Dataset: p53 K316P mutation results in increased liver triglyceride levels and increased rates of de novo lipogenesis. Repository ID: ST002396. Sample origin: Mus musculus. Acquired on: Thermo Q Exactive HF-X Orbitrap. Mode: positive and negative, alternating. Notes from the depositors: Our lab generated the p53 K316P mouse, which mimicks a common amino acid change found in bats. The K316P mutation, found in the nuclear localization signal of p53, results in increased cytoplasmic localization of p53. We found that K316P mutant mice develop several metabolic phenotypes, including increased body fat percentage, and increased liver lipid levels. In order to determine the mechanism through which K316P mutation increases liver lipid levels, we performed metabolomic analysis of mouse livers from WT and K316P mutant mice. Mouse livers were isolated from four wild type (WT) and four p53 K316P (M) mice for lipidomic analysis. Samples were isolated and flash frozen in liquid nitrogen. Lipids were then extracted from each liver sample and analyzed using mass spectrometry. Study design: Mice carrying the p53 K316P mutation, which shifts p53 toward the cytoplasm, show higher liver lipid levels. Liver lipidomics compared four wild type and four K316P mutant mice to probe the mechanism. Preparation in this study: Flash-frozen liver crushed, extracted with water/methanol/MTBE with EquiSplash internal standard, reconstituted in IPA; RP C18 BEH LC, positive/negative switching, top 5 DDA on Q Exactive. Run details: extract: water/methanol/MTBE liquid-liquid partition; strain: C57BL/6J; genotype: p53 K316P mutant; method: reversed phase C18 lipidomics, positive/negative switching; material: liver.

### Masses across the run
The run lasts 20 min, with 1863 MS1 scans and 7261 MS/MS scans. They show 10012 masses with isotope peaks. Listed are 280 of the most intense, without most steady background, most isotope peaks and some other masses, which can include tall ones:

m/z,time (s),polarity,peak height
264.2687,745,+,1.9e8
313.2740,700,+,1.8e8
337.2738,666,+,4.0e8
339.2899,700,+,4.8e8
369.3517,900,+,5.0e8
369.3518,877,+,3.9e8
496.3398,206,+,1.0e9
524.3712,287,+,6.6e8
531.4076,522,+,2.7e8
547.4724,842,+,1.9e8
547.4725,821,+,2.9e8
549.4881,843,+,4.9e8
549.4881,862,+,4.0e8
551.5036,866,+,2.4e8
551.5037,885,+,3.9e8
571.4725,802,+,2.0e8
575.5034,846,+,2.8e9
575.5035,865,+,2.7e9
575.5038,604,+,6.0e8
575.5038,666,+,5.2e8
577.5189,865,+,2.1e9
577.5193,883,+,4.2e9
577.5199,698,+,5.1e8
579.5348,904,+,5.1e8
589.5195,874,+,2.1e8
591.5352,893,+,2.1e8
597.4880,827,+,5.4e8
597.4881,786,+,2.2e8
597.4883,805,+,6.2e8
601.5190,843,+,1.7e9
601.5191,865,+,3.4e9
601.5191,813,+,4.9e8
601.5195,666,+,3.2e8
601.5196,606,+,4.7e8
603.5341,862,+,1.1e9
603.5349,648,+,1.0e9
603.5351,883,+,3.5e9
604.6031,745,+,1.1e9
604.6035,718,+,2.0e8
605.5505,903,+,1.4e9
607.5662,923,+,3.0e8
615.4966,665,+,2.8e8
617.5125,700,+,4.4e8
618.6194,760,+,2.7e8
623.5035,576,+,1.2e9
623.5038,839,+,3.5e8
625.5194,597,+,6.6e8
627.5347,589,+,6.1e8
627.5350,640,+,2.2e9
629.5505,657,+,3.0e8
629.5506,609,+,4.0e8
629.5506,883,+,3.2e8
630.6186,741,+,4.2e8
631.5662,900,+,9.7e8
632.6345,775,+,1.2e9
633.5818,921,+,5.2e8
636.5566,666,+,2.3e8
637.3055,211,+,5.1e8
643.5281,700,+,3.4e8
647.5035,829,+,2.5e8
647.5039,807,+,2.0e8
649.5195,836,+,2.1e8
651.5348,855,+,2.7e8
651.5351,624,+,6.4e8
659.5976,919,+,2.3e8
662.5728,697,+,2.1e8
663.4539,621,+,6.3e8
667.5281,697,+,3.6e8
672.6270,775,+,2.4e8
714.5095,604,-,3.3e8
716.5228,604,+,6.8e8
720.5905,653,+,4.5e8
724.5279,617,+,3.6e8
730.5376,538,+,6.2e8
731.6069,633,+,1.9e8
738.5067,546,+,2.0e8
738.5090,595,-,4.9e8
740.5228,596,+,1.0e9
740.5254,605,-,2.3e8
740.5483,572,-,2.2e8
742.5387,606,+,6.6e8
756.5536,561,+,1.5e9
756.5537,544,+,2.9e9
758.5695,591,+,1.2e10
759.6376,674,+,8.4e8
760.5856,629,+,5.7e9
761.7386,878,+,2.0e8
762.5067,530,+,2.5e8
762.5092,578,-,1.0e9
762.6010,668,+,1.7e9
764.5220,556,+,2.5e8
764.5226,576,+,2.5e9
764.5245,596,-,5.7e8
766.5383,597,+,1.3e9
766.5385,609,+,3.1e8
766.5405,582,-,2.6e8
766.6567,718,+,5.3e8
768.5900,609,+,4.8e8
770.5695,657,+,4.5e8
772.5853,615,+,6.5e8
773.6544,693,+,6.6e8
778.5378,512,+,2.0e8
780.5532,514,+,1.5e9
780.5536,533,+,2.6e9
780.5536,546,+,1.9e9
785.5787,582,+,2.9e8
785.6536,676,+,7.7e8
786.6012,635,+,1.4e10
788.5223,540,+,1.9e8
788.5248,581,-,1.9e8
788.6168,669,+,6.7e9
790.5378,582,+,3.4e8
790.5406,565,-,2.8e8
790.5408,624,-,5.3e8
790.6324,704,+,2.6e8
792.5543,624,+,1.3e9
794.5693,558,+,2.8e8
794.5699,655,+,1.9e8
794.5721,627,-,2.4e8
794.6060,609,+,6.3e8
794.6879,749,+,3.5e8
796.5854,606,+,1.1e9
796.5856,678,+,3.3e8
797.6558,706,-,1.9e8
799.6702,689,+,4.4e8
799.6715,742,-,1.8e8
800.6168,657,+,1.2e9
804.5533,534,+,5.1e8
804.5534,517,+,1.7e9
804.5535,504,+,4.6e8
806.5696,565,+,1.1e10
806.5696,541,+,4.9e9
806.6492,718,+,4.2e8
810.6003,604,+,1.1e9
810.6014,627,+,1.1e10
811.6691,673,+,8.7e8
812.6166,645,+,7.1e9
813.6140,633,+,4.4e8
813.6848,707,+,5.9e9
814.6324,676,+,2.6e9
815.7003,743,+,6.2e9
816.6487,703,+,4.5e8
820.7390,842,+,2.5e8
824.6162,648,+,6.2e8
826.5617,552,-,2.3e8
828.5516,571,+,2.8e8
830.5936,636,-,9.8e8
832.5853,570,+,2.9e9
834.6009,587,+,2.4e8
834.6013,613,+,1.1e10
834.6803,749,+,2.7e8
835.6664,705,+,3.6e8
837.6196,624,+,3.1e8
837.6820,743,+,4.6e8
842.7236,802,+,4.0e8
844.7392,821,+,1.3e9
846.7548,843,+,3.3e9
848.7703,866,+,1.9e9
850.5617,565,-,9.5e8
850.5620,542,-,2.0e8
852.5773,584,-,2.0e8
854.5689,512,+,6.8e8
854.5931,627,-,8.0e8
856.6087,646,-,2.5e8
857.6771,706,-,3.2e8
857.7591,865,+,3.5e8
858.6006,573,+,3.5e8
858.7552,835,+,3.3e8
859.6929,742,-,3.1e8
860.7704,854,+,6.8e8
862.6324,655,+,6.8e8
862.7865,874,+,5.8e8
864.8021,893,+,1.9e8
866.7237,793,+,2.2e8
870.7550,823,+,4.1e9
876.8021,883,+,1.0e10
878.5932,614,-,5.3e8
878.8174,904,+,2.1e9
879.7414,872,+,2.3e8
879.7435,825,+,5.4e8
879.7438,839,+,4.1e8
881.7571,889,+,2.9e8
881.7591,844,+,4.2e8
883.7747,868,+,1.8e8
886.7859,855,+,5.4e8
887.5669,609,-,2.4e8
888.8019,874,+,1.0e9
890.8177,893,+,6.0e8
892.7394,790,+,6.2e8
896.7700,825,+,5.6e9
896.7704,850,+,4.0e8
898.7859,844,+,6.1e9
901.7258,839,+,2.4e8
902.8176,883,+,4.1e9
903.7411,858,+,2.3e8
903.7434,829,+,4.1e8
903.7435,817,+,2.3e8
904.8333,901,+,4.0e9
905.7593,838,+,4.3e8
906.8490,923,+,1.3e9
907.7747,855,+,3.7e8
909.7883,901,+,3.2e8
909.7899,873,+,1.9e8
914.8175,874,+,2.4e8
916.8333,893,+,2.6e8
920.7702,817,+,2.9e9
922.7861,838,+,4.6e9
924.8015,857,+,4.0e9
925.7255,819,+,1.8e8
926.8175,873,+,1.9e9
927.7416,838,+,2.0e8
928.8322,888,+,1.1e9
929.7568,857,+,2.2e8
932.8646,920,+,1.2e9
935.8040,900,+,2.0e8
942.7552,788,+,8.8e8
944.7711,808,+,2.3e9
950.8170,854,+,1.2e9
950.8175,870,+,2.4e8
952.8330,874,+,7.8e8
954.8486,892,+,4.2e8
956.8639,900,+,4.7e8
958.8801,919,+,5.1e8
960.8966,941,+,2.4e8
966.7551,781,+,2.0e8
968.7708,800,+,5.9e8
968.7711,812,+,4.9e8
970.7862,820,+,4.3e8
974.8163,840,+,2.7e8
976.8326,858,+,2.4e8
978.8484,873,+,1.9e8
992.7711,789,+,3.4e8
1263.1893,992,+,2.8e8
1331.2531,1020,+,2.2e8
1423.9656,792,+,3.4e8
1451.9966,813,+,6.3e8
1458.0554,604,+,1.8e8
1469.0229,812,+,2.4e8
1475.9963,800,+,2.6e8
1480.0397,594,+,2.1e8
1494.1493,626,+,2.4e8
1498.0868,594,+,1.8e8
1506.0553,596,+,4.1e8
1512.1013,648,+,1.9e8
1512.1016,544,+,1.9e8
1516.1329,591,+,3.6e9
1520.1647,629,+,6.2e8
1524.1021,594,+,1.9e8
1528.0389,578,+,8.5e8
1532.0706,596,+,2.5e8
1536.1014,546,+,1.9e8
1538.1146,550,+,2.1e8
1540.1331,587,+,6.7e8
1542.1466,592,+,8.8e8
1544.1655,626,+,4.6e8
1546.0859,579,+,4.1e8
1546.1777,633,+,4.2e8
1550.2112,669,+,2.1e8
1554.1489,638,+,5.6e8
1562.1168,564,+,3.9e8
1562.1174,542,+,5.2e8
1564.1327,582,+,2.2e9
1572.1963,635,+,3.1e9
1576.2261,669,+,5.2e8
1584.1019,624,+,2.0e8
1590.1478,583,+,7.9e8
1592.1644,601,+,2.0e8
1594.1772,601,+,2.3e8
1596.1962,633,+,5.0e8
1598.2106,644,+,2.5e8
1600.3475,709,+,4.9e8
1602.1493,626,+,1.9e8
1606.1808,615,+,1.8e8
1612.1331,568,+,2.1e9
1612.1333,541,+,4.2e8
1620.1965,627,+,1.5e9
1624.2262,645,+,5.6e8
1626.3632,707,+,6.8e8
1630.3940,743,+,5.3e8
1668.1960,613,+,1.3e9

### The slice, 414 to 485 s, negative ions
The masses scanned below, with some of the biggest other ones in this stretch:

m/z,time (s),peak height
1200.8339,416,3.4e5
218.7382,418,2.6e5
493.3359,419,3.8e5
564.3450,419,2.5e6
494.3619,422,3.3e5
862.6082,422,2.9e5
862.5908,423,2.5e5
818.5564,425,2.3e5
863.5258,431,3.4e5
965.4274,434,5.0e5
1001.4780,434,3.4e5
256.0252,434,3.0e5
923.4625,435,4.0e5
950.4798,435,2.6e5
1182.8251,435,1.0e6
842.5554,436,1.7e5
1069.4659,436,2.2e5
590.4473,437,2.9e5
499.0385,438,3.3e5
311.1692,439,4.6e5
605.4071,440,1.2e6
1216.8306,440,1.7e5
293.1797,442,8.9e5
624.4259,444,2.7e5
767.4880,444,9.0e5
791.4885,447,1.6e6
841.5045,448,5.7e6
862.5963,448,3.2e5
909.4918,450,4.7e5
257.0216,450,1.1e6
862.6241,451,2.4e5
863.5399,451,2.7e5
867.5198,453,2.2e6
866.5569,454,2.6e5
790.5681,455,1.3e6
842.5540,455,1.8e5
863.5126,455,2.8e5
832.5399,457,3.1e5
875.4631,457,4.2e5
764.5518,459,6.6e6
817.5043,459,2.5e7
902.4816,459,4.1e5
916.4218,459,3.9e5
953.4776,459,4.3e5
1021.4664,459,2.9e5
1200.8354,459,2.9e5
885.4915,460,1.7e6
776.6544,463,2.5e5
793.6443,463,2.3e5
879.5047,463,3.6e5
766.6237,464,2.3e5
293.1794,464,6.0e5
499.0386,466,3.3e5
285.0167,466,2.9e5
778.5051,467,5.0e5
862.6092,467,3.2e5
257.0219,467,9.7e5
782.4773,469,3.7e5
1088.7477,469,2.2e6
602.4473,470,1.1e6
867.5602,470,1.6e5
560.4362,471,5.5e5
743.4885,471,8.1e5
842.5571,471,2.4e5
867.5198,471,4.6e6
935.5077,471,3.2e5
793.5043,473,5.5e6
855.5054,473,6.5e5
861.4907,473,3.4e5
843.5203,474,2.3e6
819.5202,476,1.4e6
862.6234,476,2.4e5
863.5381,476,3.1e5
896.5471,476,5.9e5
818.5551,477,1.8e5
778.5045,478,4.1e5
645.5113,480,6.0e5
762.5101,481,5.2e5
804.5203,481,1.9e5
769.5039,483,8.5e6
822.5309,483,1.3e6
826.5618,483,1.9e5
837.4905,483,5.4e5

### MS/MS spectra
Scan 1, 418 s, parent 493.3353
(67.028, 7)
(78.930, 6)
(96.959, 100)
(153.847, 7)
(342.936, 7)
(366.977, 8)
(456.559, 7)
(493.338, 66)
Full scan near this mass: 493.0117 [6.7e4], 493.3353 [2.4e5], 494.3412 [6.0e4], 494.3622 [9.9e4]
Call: Best ion formula, uncertain: C29H49O4S-.

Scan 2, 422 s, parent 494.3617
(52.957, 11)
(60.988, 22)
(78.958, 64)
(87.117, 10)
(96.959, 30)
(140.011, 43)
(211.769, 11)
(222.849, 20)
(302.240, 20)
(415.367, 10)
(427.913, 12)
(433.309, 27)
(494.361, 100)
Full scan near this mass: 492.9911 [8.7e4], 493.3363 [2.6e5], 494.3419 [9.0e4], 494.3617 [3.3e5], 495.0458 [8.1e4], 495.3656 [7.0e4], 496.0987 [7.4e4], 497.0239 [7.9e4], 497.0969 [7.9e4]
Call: Best ion formula, uncertain: C25H53NO6P-.

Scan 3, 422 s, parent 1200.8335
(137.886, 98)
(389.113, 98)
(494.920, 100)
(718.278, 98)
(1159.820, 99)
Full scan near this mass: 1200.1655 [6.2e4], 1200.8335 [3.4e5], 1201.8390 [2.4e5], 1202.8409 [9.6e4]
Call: Best ion formula, uncertain: C62H110N11O12-. Much of the strong signal is not assigned to this ion.

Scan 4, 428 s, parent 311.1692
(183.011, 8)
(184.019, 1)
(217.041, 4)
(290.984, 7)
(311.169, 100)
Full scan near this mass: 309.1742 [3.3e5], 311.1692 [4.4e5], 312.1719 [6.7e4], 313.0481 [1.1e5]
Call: The ion is C17H27O3S-. A better scan would help confirm this.

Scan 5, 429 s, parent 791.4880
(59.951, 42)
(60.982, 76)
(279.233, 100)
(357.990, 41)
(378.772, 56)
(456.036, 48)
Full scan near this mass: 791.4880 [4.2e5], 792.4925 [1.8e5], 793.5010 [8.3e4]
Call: Best ion formula, uncertain: C44H72O10P-.

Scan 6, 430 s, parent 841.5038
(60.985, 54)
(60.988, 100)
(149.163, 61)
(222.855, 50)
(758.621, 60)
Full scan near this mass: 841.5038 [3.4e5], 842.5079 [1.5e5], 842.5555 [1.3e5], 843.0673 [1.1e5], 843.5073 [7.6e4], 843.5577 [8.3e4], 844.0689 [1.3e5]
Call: The ion is C48H74O10P-. A better scan would help confirm this. Much of the strong signal is not assigned to this ion.

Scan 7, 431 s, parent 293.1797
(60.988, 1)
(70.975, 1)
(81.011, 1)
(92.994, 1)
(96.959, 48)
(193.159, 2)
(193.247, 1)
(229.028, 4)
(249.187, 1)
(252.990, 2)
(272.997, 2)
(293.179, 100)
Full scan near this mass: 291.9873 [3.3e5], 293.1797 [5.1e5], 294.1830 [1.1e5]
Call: Ion C14H29O4S-, likely [M-H]- of C14H30O4S; structure open.

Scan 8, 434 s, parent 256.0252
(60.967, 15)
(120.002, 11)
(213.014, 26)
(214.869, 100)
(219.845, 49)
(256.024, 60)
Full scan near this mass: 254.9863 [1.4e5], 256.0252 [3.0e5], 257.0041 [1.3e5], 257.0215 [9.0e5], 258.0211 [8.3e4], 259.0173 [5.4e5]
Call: Likely inorganic or metal-containing ion. (p = 0.65)

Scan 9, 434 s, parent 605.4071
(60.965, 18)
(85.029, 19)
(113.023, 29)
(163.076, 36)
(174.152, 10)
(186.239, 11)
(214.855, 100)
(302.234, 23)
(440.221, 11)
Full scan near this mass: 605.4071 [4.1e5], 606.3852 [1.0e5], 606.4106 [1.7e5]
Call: The ion is C35H57O8-. A better scan would help confirm this. Much of the strong signal is not assigned to this ion.

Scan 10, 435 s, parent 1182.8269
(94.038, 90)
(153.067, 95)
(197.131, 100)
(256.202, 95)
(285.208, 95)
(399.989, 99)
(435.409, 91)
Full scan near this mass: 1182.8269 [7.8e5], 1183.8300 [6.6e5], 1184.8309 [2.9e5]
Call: Best ion formula, uncertain: C62H108N11O11-. This ion alone may not settle the call. (p = 0.71).
Peaks:
- 435.409 C26H51N4O-
- 197.131 C10H17N2O2-
- 153.067 C7H9N2O2-

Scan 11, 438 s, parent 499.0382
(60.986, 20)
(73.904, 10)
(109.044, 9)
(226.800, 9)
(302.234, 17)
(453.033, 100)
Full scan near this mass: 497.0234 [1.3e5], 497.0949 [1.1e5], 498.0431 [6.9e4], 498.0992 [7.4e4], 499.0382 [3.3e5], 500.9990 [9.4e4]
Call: Mass differences fit CH2O2 to 453.033. Formula candidates: C23H16ClN2O7S- 0.08.

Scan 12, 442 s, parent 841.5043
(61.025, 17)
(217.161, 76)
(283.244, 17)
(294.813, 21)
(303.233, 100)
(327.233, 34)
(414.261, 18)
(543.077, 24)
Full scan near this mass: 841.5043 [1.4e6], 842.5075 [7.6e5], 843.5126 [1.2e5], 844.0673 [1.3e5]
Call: Best ion formula, uncertain: C48H74O10P-.
Peaks:
- 303.233 C20H31O2-
- 283.244 C21H31-
- 217.161 C15H21O-

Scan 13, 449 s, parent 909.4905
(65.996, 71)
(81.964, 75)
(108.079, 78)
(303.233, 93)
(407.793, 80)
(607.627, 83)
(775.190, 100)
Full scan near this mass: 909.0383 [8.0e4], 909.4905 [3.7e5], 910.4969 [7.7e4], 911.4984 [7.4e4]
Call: Best ion formula, uncertain: C49H75NaO12P-. This ion alone may not settle the call. Much of the strong signal is not assigned to this ion.

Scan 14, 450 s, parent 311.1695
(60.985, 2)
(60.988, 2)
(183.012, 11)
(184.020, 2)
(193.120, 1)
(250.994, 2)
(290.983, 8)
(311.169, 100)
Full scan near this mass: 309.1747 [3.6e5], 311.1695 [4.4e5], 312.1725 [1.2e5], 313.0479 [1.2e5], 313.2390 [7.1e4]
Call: Ion C17H27O3S-, likely [M-H]- of C17H28O3S; structure open.

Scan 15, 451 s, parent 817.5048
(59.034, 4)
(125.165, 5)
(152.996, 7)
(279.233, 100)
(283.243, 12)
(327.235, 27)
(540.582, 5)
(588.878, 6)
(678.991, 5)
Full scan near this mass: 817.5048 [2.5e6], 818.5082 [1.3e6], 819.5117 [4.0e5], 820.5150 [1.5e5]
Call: phosphatidylglycerol (or its isomer BMP); PG 18:2_22:6; C46H75O10P; [M-H]-. Chain lengths come from the fragments; sn-positions and double-bond positions are open.
Peaks:
- 327.235 C22H31O2-
- 283.243 C21H31-
- 279.233 C18H31O2-
- 152.996 C3H6O5P-

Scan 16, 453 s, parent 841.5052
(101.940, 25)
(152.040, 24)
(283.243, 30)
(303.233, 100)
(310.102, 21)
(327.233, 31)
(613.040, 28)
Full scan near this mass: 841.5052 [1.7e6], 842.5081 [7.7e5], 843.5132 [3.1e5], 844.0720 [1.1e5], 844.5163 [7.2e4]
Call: Ion C48H74O10P-, likely [M-H]- of C48H75O10P; structure open. (p = 0.94).
Peaks:
- 310.102 C22H14O2-•
- 303.233 C20H31O2-

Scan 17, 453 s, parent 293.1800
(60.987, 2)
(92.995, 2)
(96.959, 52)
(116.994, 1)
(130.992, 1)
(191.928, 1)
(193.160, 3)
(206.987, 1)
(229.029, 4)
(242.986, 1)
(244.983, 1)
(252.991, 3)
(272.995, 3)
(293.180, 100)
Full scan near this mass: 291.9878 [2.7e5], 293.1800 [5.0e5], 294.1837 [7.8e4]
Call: Ion C14H29O4S-, likely [M-H]- of C14H30O4S; structure open.

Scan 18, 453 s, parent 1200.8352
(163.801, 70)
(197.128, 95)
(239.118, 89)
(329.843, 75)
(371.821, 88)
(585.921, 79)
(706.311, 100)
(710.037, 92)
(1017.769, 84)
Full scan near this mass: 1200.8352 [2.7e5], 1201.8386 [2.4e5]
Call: The ion is C62H110N11O12-. Much of the strong signal is not assigned to this ion.

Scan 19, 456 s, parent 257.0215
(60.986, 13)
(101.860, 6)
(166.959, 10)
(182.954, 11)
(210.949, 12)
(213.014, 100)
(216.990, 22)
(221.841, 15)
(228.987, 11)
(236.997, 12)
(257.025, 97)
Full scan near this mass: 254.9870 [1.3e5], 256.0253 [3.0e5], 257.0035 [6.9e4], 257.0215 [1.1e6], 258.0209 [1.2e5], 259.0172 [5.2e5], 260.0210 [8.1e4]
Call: Reads as nickel adduct ion (NiC6H16N2O3Cl-). A better scan would help confirm this. (p = 0.71)

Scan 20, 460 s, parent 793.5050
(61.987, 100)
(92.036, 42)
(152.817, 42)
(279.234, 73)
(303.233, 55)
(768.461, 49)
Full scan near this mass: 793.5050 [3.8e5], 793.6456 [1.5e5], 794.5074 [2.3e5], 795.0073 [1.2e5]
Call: Best ion formula, uncertain: C44H74O10P-. Much of the strong signal is not assigned to this ion.

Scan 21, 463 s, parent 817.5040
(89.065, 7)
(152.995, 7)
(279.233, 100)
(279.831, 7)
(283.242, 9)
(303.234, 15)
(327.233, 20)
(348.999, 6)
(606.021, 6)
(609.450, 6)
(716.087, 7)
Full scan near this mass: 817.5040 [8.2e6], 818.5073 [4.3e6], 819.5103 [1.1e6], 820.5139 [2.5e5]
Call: [M-H]- of PG 40:8, C46H75O10P (rule-based lipid annotation).
Peaks:
- 609.450 C32H66O8P-
- 303.234 C20H31O2-

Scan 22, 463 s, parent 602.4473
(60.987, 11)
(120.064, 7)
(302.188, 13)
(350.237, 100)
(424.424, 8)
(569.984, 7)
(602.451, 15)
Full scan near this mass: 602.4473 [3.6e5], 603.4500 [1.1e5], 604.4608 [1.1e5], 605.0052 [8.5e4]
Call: Ion C33H64NO6S-, likely [M-H]- of C33H65NO6S; structure open. A better scan would help confirm this. (p = 0.87).
Peaks:
- 602.451 C33H64NO6S- precursor
- 350.237 C17H36NO4S-

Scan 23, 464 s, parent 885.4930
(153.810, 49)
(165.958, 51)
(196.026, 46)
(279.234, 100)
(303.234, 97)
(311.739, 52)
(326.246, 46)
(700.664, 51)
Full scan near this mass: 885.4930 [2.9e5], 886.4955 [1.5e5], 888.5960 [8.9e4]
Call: This mass peaks at the same time as that of scan 15, and the two masses fit one molecule, C46H75O10P, as [M-H]- there and [M-H+HCOONa]- here. So this ion is probably C47H75NaO12P-.

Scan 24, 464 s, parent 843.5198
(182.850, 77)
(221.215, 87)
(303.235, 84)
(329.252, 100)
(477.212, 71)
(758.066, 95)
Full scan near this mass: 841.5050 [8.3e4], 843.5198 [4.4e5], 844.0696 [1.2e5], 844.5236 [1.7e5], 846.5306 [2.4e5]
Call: Best ion formula, uncertain: C48H76O10P-. A better scan would help confirm this. Much of the strong signal is not assigned to this ion.

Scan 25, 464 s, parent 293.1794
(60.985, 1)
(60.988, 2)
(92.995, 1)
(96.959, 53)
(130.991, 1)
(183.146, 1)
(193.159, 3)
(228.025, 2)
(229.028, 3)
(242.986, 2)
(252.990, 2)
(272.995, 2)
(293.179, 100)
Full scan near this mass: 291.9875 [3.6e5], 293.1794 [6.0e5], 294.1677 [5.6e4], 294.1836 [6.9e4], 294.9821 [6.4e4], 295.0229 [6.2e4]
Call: Ion C14H29O4S-, likely [M-H]- of C14H30O4S; structure open.

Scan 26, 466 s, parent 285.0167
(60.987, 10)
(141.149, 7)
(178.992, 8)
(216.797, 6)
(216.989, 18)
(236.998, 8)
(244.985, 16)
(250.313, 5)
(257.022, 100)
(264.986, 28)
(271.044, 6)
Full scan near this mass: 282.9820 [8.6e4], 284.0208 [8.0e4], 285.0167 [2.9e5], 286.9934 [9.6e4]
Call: Mass differences fit CO to 257.022. Formula candidates: C14H9N2OS2- 0.09.

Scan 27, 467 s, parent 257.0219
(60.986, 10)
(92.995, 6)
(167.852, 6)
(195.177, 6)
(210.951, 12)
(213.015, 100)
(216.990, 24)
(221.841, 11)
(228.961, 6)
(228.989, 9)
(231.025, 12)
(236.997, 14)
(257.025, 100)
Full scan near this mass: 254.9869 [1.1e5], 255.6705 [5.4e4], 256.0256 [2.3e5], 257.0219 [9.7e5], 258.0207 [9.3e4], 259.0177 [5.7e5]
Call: Reads as nickel adduct ion (NiC6H16N2O3Cl-). A better scan would help confirm this. (p = 0.71)

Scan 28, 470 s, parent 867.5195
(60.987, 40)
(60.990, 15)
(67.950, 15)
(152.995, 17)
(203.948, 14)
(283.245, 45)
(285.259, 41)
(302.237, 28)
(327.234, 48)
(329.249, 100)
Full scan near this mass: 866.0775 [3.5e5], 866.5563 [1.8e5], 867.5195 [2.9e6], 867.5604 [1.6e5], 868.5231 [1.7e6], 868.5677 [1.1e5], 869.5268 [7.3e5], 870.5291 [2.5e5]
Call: Ion C50H76O10P-, likely [M-H]- of C50H77O10P; structure open. (p = 0.95).
Peaks:
- 329.249 C22H33O2-
- 327.234 C22H31O2-
- 285.259 C21H33-
- 283.245 C21H31-

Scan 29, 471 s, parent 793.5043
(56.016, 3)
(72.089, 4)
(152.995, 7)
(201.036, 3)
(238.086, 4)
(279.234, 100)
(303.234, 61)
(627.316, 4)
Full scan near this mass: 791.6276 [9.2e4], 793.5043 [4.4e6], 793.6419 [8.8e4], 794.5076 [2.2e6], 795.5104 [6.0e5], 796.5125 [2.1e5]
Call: Level 3: PG 18:2_20:4 | C44H75O10P | [M-H]-.
Peaks:
- 303.234 C20H31O2-
- 279.234 C18H31O2-

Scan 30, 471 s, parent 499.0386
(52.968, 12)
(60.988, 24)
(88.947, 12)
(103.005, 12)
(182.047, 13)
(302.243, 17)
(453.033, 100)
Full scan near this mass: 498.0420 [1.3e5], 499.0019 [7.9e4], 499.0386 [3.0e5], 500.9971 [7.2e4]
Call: Mass differences fit CH2O2 to 453.033. Small ions: 103.005 C3H3O4-.

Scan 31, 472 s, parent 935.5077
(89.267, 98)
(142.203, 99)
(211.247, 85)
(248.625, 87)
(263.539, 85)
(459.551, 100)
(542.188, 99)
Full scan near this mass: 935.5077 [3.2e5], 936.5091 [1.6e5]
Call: Comes out with scan 28, and the two masses fit one molecule, C50H77O10P, as [M-H]- there and [M-H+HCOONa]- here. The ion is then C51H77NaO12P-.

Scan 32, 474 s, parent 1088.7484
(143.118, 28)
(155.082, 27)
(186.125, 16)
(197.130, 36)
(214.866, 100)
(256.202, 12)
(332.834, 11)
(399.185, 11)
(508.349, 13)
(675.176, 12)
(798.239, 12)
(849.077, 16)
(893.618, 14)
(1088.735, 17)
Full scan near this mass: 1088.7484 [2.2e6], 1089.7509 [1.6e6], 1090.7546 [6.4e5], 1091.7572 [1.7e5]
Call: Best ion formula, uncertain: C55H98N11O11-. A better scan would help confirm this. (p = 0.70).
Peaks:
- 197.130 C10H17N2O2-
- 186.125 C8H16N3O2-
- 155.082 C5H9N5O-•
Possible structures for C55H99N11O11 [M-H]- (probability):
- CCC1NC(=O)CN(C)C(=O)C(C(C)C)N(C)C(=O)C(CC(C)C)N(C)C(=O)C(CC(C)C)N(C)C(=O)C(C)NC(=O)C(C)NC(=O)C(CC(C)C)N(C)C(=O)C(C(C)C)NC(=O)C(CC(C)C)N(C)C(=O)CN(C)C1=O: 10%
- none of these: 90%

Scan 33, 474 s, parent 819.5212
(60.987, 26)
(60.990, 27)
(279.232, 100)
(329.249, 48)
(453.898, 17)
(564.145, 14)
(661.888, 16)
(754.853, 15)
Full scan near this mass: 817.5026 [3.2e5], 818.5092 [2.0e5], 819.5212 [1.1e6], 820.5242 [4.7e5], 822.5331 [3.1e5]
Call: Best ion formula, uncertain: C46H76O10P-. A better scan would help confirm this.

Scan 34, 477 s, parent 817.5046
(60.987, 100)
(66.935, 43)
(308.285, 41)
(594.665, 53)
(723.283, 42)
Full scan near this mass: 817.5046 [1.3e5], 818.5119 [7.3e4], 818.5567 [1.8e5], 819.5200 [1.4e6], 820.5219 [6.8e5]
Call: Best ion formula, uncertain: C46H74O10P-. A better scan would help confirm this. Much of the strong signal is not assigned to this ion.

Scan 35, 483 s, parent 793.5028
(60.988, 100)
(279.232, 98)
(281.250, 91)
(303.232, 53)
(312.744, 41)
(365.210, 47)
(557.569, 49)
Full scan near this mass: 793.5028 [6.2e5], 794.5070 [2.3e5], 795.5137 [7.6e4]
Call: Best ion formula, uncertain: C44H74O10P-.

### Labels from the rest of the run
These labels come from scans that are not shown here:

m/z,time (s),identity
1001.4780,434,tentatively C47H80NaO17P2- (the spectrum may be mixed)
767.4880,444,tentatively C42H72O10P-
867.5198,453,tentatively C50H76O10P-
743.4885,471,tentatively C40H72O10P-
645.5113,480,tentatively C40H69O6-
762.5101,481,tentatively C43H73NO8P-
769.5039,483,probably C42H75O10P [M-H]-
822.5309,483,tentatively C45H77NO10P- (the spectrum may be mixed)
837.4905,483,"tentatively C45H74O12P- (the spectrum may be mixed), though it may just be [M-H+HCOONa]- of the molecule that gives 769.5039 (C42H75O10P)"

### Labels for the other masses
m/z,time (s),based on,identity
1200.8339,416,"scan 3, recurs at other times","tentatively C62H110N11O12- (the spectrum may be mixed) (perhaps background, or a peak's tail)"
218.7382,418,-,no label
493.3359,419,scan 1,tentatively C29H49O4S-
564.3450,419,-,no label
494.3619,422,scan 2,tentatively C25H53NO6P-
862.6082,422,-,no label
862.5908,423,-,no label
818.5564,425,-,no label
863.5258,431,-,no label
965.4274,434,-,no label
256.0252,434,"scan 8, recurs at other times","probably an inorganic or metal-containing ion (perhaps background, or a peak's tail)"
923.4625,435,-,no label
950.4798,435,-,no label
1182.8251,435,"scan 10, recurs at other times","tentatively C62H108N11O11- (perhaps background, or a peak's tail)"
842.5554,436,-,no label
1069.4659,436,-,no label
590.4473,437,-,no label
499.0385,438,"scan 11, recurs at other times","no label (perhaps background, or a peak's tail)"
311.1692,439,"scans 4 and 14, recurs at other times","probably C17H28O3S [M-H]- (perhaps background, or a peak's tail)"
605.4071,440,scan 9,probably C35H57O8- (the spectrum may be mixed)
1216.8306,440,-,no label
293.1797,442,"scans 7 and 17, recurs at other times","probably C14H30O4S [M-H]- (perhaps background, or a peak's tail)"
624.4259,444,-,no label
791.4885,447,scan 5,tentatively C44H72O10P-
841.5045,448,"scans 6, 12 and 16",probably C48H75O10P [M-H]-
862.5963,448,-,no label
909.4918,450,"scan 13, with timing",probably [M-H+HCOONa]- of the molecule that gives 841.5045 (C48H75O10P)
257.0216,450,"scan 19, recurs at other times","probably a nickel adduct ion (perhaps background, or a peak's tail)"
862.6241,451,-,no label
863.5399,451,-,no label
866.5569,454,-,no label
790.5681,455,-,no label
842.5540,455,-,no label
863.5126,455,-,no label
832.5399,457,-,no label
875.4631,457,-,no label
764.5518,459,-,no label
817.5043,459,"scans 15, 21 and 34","PG 18:2_22:6 or its isomer BMP, C46H75O10P [M-H]-"
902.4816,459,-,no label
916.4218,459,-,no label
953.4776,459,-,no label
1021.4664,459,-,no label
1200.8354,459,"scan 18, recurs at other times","probably C62H110N11O12- (the spectrum may be mixed) (perhaps background, or a peak's tail)"
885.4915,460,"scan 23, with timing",probably [M-H+HCOONa]- of the molecule that gives 817.5043 (PG 18:2_22:6 or its isomer BMP)
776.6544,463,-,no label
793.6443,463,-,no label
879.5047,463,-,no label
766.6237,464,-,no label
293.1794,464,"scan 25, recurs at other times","probably C14H30O4S [M-H]- (perhaps background, or a peak's tail)"
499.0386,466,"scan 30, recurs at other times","no label (perhaps background, or a peak's tail)"
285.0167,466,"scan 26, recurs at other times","no label (perhaps background, or a peak's tail)"
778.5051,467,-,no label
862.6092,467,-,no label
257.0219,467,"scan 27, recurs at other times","probably a nickel adduct ion (perhaps background, or a peak's tail)"
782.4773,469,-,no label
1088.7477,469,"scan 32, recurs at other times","tentatively C55H98N11O11- (perhaps background, or a peak's tail)"
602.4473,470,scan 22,probably C33H65NO6S [M-H]-
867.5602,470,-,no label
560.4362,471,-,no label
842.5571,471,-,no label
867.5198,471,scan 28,probably C50H77O10P [M-H]-
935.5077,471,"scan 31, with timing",probably [M-H+HCOONa]- of the molecule that gives 867.5198 (C50H77O10P)
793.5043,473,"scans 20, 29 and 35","PG 18:2_20:4 or its isomer BMP, C44H75O10P [M-H]-"
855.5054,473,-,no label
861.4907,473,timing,probably [M-H+HCOONa]- of the molecule that gives 793.5043 (PG 18:2_20:4 or its isomer BMP)
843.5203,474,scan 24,tentatively C48H76O10P- (the spectrum may be mixed)
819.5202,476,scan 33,tentatively C46H76O10P-
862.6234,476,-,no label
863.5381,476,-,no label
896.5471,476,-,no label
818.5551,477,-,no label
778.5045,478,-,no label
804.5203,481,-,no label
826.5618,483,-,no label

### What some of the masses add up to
- At 448 s, 2 masses probably come from one molecule, C48H75O10P: 841.5045 [M-H]- and 909.4918 [M-H+HCOONa]-.
- At 459 s, 2 masses probably come from one molecule, PG 18:2_22:6 or its isomer BMP (C46H75O10P): 817.5043 [M-H]- and 885.4915 [M-H+HCOONa]-.
- At 471 s, 2 masses probably come from one molecule, C50H77O10P: 867.5198 [M-H]- and 935.5077 [M-H+HCOONa]-.
- At 473 s, 2 masses probably come from one molecule, PG 18:2_20:4 or its isomer BMP (C44H75O10P): 793.5043 [M-H]- and 861.4907 [M-H+HCOONa]-.